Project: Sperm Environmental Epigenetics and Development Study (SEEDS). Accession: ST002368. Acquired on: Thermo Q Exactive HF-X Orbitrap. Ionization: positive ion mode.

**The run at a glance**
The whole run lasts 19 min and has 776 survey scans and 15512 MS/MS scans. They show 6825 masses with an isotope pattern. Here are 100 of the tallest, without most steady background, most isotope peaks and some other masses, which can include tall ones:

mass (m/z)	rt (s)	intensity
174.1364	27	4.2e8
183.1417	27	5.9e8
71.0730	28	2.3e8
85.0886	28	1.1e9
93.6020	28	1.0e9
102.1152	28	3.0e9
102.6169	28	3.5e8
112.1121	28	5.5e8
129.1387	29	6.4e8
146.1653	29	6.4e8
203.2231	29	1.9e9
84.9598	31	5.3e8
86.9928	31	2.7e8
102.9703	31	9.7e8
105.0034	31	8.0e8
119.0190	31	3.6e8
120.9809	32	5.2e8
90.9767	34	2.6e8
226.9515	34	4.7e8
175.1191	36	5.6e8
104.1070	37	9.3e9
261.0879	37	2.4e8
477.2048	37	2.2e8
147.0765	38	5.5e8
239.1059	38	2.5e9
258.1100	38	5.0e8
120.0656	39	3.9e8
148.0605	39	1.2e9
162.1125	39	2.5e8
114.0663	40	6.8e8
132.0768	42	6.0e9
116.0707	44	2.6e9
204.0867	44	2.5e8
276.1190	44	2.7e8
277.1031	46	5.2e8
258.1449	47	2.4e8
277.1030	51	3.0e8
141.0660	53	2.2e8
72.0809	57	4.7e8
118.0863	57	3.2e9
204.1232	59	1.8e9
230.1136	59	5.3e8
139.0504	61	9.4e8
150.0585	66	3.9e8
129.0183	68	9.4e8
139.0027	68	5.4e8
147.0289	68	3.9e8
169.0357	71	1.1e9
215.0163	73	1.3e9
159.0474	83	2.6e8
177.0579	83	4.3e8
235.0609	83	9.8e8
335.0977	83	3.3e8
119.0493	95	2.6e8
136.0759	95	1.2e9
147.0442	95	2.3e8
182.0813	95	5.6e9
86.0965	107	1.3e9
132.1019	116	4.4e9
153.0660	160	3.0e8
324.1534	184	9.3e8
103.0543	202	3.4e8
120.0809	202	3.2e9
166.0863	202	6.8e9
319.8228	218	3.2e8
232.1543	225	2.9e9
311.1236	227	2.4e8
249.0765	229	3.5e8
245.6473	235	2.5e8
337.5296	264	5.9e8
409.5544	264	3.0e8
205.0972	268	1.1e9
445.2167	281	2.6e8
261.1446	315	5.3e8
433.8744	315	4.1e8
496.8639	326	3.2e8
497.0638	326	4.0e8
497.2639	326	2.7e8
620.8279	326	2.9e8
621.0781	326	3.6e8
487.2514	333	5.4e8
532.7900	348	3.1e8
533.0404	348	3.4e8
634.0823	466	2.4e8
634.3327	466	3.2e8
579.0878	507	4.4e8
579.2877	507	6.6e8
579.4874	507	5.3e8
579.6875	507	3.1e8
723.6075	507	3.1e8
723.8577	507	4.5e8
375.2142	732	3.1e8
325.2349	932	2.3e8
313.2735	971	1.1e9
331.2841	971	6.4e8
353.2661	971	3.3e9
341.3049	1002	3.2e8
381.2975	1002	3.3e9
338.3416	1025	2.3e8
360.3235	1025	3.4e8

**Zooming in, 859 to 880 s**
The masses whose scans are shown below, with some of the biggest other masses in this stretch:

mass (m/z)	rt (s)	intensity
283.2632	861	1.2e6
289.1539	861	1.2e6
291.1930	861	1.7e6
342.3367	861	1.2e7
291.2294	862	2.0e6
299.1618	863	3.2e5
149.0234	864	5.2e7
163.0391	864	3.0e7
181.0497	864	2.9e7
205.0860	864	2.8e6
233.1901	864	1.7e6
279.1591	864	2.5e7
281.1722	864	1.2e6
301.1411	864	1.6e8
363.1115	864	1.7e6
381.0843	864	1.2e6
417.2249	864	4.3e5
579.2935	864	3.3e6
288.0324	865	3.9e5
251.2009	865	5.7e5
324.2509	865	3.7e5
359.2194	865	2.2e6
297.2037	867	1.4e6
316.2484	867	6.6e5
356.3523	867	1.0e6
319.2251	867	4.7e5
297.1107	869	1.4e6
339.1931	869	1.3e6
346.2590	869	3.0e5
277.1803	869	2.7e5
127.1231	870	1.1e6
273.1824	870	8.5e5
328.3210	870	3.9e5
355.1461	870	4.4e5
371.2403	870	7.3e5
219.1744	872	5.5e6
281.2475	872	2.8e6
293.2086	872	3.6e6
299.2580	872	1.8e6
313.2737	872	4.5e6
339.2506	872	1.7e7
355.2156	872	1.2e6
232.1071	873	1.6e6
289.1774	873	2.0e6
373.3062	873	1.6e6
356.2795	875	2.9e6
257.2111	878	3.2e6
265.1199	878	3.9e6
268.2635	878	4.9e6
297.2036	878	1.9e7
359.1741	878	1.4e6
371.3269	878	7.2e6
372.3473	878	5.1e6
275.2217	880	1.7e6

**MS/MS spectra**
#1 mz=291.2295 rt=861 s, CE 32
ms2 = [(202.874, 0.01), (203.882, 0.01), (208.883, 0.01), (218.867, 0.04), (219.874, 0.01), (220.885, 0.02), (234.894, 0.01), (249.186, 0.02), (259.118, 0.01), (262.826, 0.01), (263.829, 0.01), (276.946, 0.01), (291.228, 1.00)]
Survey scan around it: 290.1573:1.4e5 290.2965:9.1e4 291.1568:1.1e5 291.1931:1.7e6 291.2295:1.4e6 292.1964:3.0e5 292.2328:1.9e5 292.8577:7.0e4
The ion is C17H32NaO2+. This ion alone may not settle the call. The spectrum may be mixed.

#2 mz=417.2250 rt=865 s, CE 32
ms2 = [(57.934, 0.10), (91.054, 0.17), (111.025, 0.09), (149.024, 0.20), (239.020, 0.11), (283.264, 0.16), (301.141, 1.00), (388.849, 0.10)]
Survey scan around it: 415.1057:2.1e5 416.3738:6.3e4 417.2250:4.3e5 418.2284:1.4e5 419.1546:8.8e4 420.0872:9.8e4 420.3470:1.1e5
Likely formula C22H34O6 ([M+Na]+, ion C22H34NaO6+).
Peak formulas, by exact mass: m/z 91.054 C7H7+; m/z 149.024 C8H5O3+; m/z 301.141 C16H22NaO4+

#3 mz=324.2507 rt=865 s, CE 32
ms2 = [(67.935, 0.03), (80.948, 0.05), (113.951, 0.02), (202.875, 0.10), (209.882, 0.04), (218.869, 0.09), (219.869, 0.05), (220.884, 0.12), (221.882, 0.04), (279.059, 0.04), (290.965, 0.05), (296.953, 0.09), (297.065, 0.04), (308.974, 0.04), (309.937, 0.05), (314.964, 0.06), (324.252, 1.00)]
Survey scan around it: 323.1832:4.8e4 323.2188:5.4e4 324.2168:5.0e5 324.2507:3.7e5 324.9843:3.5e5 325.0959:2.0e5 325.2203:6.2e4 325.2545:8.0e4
The ion is C17H35NNaO3+. This ion alone may not settle the call. The spectrum may be mixed.

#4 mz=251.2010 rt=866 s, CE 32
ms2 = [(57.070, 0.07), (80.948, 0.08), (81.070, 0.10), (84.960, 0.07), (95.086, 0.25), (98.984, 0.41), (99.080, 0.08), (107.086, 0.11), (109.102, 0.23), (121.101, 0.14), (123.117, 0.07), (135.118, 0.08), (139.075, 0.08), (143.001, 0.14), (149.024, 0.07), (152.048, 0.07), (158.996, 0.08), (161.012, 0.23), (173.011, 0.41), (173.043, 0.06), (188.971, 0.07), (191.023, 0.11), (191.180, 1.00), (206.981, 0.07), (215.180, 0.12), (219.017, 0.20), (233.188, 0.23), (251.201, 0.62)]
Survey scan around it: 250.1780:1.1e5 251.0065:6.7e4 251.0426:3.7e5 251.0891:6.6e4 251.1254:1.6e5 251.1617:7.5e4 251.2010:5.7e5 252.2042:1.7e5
Ion formula probably C16H27O2+. This ion alone may not settle the call. The spectrum may be mixed.
Peak formulas, by exact mass: m/z 57.070 C4H9+; m/z 81.070 C6H9+; m/z 95.086 C7H11+; m/z 99.080 C6H11O+; m/z 107.086 C8H11+; m/z 109.102 C8H13+; m/z 121.101 C9H13+; m/z 123.117 C9H15+; m/z 135.118 C10H15+; m/z 139.075 C8H11O2+; m/z 191.180 C14H23+ loss of C2H4O2; m/z 215.180 C16H23+ loss of 2 H2O; m/z 251.201 C16H27O2+ precursor

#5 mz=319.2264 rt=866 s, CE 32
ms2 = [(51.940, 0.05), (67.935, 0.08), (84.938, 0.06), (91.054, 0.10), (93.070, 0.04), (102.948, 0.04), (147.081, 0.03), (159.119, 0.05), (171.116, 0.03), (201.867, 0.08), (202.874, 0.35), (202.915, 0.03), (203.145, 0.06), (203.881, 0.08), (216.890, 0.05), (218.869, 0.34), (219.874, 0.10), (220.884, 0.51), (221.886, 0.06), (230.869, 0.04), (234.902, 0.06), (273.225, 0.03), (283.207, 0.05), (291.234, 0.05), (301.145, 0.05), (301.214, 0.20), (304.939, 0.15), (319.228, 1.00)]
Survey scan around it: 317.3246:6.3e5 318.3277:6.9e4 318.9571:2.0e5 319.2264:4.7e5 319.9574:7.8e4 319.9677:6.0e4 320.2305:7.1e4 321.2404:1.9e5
The ion is C20H31O3+. A better scan would help confirm this.

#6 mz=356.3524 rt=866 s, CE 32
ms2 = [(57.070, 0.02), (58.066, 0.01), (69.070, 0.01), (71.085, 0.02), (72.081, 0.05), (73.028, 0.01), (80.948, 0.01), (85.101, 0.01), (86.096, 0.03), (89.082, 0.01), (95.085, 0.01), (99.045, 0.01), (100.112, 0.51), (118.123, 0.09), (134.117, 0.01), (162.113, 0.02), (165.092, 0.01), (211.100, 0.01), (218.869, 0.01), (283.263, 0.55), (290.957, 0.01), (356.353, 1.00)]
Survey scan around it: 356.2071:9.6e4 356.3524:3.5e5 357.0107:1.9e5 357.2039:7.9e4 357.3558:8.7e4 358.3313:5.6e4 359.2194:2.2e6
Likely 2-(diethylamino)ethyl hexadecanoate, CCCCCCCCCCCCCCCC(=O)OCCN(CC)CC or a close isomer (C22H45NO2, [M+H]+).
Peak formulas, by exact mass: m/z 57.070 C4H9+; m/z 72.081 C4H10N+; m/z 86.096 C5H12N+; m/z 100.112 C6H14N+; m/z 118.123 C6H16NO+; m/z 283.263 C18H35O2+ loss of C4H11N; m/z 356.353 C22H46NO2+ precursor

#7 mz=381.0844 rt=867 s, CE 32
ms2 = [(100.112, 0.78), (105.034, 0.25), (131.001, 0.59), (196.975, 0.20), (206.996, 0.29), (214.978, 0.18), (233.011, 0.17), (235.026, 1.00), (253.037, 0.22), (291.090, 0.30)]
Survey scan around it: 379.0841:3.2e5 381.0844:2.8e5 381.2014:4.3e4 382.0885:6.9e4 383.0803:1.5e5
Losses from the precursor: C6H10O4 to 235.026. Small ions: 100.112 C6H14N+. Tentative formulas, best first: C17H18ClN2O6+, score 0.34.

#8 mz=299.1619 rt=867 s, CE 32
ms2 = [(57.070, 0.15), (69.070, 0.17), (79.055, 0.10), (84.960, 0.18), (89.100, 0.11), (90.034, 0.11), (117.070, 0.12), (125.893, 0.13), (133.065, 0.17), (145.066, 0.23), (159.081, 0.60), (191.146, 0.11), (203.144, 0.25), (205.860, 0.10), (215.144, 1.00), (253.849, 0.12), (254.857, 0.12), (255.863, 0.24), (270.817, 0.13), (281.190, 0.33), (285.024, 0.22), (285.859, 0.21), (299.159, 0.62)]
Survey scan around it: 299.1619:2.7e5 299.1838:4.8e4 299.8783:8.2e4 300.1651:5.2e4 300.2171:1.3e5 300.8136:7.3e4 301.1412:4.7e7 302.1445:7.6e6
The ion is C17H24NaO3+. This ion alone may not settle the call.

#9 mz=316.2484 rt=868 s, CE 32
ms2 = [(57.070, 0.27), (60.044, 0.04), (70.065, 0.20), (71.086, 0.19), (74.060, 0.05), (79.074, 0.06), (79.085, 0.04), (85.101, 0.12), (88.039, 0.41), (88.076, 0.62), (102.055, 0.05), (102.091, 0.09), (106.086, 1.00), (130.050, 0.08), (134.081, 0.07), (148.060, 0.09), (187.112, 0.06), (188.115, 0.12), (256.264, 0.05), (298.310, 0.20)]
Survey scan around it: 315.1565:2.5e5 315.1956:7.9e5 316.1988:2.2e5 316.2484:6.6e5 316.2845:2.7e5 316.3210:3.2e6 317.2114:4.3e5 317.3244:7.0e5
Ion formula probably C17H34NO4+. The spectrum may be mixed.
Peak formulas, by exact mass: m/z 57.070 C4H9+; m/z 60.044 C2H6NO+; m/z 70.065 C4H8N+; m/z 71.086 C5H11+; m/z 74.060 C3H8NO+; m/z 85.101 C6H13+; m/z 88.039 C3H6NO2+; m/z 88.076 C4H10NO+; m/z 102.055 C4H8NO2+; m/z 102.091 C5H12NO+; m/z 106.086 C4H12NO2+; m/z 130.050 C5H8NO3+; m/z 134.081 C5H12NO3+; m/z 148.060 C5H10NO4+

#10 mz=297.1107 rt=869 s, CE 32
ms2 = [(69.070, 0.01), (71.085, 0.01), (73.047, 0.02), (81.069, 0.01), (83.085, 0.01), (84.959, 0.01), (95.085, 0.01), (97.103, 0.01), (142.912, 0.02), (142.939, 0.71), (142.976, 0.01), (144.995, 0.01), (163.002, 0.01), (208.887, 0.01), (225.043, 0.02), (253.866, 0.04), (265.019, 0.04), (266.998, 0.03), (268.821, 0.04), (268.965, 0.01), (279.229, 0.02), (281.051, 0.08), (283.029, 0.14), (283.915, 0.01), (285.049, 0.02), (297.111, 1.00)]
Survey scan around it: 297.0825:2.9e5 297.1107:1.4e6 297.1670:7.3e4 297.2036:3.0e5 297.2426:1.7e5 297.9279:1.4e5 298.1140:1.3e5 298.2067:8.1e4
Ion formula probably C12H26O2PS2+.
Candidates for C12H25O2PS2 [M+H]+, with the chance of each: CCCCCC(C)C1OP(=S)(S)OCC1(C)C, p=22%; CCCCSP1(=S)OCC(CC)C(CCC)O1, p=6%; something else, p=72%
Peak formulas, by exact mass: m/z 142.939 CH4O2PS2+; m/z 297.111 C12H26O2PS2+ precursor

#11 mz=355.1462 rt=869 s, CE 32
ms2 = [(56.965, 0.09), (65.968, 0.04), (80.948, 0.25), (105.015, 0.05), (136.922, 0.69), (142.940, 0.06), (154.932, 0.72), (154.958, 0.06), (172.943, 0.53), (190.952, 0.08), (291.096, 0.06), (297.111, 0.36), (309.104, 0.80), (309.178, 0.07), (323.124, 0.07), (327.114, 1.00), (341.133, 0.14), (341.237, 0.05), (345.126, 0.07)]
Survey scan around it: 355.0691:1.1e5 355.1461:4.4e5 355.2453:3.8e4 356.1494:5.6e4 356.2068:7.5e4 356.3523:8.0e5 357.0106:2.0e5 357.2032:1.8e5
Losses from the precursor: C2H4 to 327.114, C2H6O to 309.104.

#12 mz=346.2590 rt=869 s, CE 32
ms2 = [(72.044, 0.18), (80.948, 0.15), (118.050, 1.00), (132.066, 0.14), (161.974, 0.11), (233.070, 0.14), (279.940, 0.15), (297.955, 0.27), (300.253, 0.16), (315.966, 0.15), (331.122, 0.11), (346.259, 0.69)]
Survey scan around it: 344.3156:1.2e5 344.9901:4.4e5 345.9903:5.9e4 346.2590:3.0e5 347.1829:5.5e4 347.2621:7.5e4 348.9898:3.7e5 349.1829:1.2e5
Losses from the precursor: CH2O2 to 300.253. Tentative formulas, best first: C18H36NO5+, score 0.76. The first would be C18H35NO5 as [M+H]+. If C18H36NO5+: assigned ions: 300.253 C17H34NO3+, 132.066 C5H10NO3+, 118.050 C4H8NO3+, 72.044 C3H6NO+.

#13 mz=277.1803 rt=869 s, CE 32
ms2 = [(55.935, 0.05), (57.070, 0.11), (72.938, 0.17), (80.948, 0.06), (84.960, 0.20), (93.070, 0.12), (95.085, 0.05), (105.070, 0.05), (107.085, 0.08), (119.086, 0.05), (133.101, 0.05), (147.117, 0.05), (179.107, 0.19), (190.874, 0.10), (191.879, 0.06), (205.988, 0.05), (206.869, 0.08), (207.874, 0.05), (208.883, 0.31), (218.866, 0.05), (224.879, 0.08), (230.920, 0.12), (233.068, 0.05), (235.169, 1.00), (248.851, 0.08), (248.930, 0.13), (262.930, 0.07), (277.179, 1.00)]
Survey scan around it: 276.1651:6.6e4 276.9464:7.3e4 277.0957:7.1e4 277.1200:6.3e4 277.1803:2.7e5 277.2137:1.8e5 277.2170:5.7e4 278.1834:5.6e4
Ion formula probably C17H25O3+. The spectrum may be mixed.
Peak formulas, by exact mass: m/z 57.070 C4H9+; m/z 93.070 C7H9+; m/z 95.085 C7H11+; m/z 105.070 C8H9+; m/z 107.085 C8H11+; m/z 119.086 C9H11+; m/z 133.101 C10H13+; m/z 147.117 C11H15+; m/z 179.107 C11H15O2+ loss of C6H10O; m/z 235.169 C15H23O2+ loss of C2H2O; m/z 277.179 C17H25O3+ precursor

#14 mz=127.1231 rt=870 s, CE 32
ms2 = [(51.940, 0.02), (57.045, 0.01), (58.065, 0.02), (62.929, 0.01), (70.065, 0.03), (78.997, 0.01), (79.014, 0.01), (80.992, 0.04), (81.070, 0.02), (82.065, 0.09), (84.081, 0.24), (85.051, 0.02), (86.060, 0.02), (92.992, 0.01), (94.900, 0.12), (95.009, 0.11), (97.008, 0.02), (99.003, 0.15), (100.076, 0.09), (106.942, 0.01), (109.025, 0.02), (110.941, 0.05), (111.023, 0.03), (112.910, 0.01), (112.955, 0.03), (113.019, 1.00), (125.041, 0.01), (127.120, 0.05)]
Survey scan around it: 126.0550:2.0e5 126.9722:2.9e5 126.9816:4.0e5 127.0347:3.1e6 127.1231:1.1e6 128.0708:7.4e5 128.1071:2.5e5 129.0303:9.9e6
Ion formula probably C7H15N2+. This spectrum alone may not be enough to confirm it. Much of the strong signal is not assigned to this ion. The spectrum may be mixed.

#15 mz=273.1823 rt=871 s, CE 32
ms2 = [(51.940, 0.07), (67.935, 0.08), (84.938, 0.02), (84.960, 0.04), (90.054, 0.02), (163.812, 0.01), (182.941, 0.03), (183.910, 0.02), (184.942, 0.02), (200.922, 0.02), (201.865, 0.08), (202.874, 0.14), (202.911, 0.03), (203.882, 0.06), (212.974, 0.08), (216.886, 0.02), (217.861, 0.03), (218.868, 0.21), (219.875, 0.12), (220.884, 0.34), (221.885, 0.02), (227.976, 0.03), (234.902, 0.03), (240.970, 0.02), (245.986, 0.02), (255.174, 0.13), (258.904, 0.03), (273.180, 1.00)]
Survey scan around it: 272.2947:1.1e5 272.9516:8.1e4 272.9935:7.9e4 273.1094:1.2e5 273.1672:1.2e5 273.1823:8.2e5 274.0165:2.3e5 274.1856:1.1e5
Likely inorganic or metal-containing ion.

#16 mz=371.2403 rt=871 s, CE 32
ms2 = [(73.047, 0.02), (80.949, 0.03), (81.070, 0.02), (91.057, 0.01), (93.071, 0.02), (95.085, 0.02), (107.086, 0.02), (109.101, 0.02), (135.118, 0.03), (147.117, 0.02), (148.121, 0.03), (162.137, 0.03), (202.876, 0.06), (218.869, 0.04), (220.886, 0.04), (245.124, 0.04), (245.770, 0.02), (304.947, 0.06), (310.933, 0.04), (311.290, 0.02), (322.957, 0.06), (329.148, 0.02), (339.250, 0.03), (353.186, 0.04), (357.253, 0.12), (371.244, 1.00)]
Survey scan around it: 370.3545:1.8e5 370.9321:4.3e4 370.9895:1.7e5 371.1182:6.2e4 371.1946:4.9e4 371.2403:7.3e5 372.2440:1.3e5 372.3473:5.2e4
Small ions: 147.117 C11H15+, 109.101 C8H13+, 107.086 C8H11+, 95.085 C7H11+, 81.070 C6H9+.

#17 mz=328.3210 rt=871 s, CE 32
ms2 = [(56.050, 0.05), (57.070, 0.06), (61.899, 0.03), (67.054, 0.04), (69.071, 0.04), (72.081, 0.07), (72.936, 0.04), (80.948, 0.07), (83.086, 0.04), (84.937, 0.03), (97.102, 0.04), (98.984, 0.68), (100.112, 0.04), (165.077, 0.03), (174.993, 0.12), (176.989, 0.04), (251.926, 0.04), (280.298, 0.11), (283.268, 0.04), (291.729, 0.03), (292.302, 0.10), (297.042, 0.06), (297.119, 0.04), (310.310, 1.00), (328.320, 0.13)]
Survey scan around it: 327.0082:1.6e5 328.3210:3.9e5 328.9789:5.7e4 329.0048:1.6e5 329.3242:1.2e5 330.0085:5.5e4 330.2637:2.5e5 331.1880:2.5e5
Likely formula C20H41NO2 ([M+H]+, ion C20H42NO2+).
Candidates for C20H41NO2 [M+H]+, with the chance of each: N,N-Dimethylsphingosine, CCCCCCCCCCCCCC=CC(O)C(CO)N(C)C, p=24%; 2-(ethylamino)octadec-4-ene-1,3-diol, CCCCCCCCCCCCCC=CC(O)C(CO)NCC, p=13%; 2-(methylamino)nonadec-4-ene-1,3-diol, CCCCCCCCCCCCCCC=CC(O)C(CO)NC, p=7%; 3-amino-5-methylnonadec-5-ene-1,4-diol, CCCCCCCCCCCCCC=C(C)C(O)C(N)CCO, p=6%; something else, p=50%
Peak formulas, by exact mass: m/z 56.050 C3H6N+; m/z 57.070 C4H9+; m/z 69.071 C5H9+; m/z 72.081 C4H10N+; m/z 97.102 C7H13+; m/z 310.310 C20H40NO+ loss of H2O; m/z 328.320 C20H42NO2+ precursor

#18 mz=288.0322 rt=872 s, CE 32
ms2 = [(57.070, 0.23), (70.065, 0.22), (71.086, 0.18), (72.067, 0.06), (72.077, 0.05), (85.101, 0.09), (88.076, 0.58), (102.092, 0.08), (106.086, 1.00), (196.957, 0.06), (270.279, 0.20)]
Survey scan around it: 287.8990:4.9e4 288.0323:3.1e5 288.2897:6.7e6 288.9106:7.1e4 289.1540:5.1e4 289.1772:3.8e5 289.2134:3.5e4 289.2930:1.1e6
Small ions: 85.101 C6H13+, 71.086 C5H11+, 70.065 C4H8N+, 57.070 C4H9+. The spectrum may be mixed.

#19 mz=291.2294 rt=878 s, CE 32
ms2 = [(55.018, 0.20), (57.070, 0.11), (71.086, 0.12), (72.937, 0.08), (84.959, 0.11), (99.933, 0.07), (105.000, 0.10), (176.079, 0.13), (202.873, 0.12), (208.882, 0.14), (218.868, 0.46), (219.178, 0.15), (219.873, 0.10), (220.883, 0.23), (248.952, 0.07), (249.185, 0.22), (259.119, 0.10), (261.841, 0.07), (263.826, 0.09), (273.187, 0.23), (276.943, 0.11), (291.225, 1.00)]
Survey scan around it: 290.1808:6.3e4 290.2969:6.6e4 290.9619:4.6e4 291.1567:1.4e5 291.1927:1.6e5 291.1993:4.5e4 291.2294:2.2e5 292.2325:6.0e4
Small ions: 71.086 C5H11+, 57.070 C4H9+, 55.018 C3H3O+. The spectrum may be mixed.

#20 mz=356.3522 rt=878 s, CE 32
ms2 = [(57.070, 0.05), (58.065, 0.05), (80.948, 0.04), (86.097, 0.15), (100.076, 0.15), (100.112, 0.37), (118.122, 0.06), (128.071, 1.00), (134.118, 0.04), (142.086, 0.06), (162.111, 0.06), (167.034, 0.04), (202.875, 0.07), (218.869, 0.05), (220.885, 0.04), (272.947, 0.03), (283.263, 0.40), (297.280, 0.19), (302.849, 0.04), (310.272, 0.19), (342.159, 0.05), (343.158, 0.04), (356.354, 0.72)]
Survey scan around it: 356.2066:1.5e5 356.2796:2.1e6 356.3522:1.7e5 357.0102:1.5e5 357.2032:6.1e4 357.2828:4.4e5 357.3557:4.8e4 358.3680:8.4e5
Likely formula C22H45NO2 ([M+H]+, ion C22H46NO2+). Class: Fatty Acyls. The spectrum may be mixed.
Candidates for C22H45NO2 [M+H]+, with the chance of each: 2-(diethylamino)ethyl hexadecanoate, CCCCCCCCCCCCCCCC(=O)OCCN(CC)CC, p=41%; N-(6-hydroxyhexyl)hexadecanamide, CCCCCCCCCCCCCCCC(=O)NCCCCCCO, p=4%; something else, p=55%
Peak formulas, by exact mass: m/z 57.070 C4H9+; m/z 58.065 C3H8N+; m/z 86.097 C5H12N+; m/z 100.076 C5H10NO+; m/z 100.112 C6H14N+; m/z 118.122 C6H16NO+; m/z 283.263 C18H35O2+ loss of C4H11N; m/z 297.280 C19H37O2+ loss of C3H9N; m/z 356.354 C22H46NO2+ precursor

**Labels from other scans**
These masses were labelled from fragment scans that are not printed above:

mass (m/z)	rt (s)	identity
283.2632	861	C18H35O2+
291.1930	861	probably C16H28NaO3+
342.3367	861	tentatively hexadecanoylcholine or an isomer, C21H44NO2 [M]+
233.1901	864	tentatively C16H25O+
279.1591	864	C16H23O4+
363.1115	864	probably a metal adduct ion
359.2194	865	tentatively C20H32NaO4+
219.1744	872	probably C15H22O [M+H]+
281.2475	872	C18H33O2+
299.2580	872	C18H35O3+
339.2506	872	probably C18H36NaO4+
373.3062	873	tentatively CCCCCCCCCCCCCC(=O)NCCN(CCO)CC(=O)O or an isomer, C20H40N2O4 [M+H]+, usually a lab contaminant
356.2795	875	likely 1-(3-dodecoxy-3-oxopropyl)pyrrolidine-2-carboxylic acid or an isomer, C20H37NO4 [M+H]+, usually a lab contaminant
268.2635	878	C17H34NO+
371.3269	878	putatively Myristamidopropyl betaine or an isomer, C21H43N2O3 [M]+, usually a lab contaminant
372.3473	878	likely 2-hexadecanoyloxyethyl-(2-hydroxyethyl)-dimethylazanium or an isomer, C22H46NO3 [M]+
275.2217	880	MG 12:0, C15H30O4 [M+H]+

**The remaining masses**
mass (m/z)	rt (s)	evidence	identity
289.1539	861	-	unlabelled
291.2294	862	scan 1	probably C17H32NaO2+ (the spectrum may be mixed)
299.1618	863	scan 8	probably C17H24NaO3+
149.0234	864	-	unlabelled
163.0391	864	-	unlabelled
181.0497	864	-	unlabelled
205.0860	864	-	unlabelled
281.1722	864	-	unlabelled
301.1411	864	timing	probably [M+Na]+ of the molecule that gives 279.1591 (C16H22O4)
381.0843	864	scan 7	unlabelled
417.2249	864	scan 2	probably C22H34O6 [M+Na]+
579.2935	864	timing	probably [2M+Na]+ of the molecule that gives 279.1591 (C16H22O4)
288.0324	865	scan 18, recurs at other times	unlabelled (perhaps background, or a peak's tail)
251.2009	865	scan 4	tentatively C16H27O2+ (the spectrum may be mixed)
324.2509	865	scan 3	probably C17H35NNaO3+ (the spectrum may be mixed)
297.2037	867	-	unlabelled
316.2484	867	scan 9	tentatively C17H34NO4+ (the spectrum may be mixed)
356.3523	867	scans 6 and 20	likely 2-(diethylamino)ethyl hexadecanoate or an isomer, C22H45NO2 [M+H]+, usually a lab contaminant
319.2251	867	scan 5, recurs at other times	probably C20H31O3+ (perhaps background, or a peak's tail)
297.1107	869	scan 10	tentatively C12H26O2PS2+
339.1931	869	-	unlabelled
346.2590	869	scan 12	unlabelled
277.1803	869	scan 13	tentatively C17H25O3+ (the spectrum may be mixed)
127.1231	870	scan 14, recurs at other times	tentatively C7H15N2+ (the spectrum may be mixed) (perhaps background, or a peak's tail)
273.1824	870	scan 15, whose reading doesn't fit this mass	unlabelled
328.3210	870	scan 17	probably C20H41NO2 [M+H]+
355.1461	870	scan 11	unlabelled
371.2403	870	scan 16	unlabelled
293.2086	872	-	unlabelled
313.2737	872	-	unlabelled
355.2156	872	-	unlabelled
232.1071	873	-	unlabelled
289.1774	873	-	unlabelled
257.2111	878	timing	probably [M+H-H2O]+ of the molecule that gives 275.2217 (MG 12:0)
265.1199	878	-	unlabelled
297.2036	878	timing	probably [M+Na]+ of the molecule that gives 275.2217 (MG 12:0)
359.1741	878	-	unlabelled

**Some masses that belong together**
- At 864 s, 3 masses probably come from one molecule, C16H22O4: 279.1591 [M+H]+, 301.1411 [M+Na]+ and 579.2935 [2M+Na]+.
- At 880 s, 3 masses probably come from one molecule, MG 12:0 (C15H30O4): 275.2217 [M+H]+, 297.2036 [M+Na]+ and 257.2111 [M+H-H2O]+.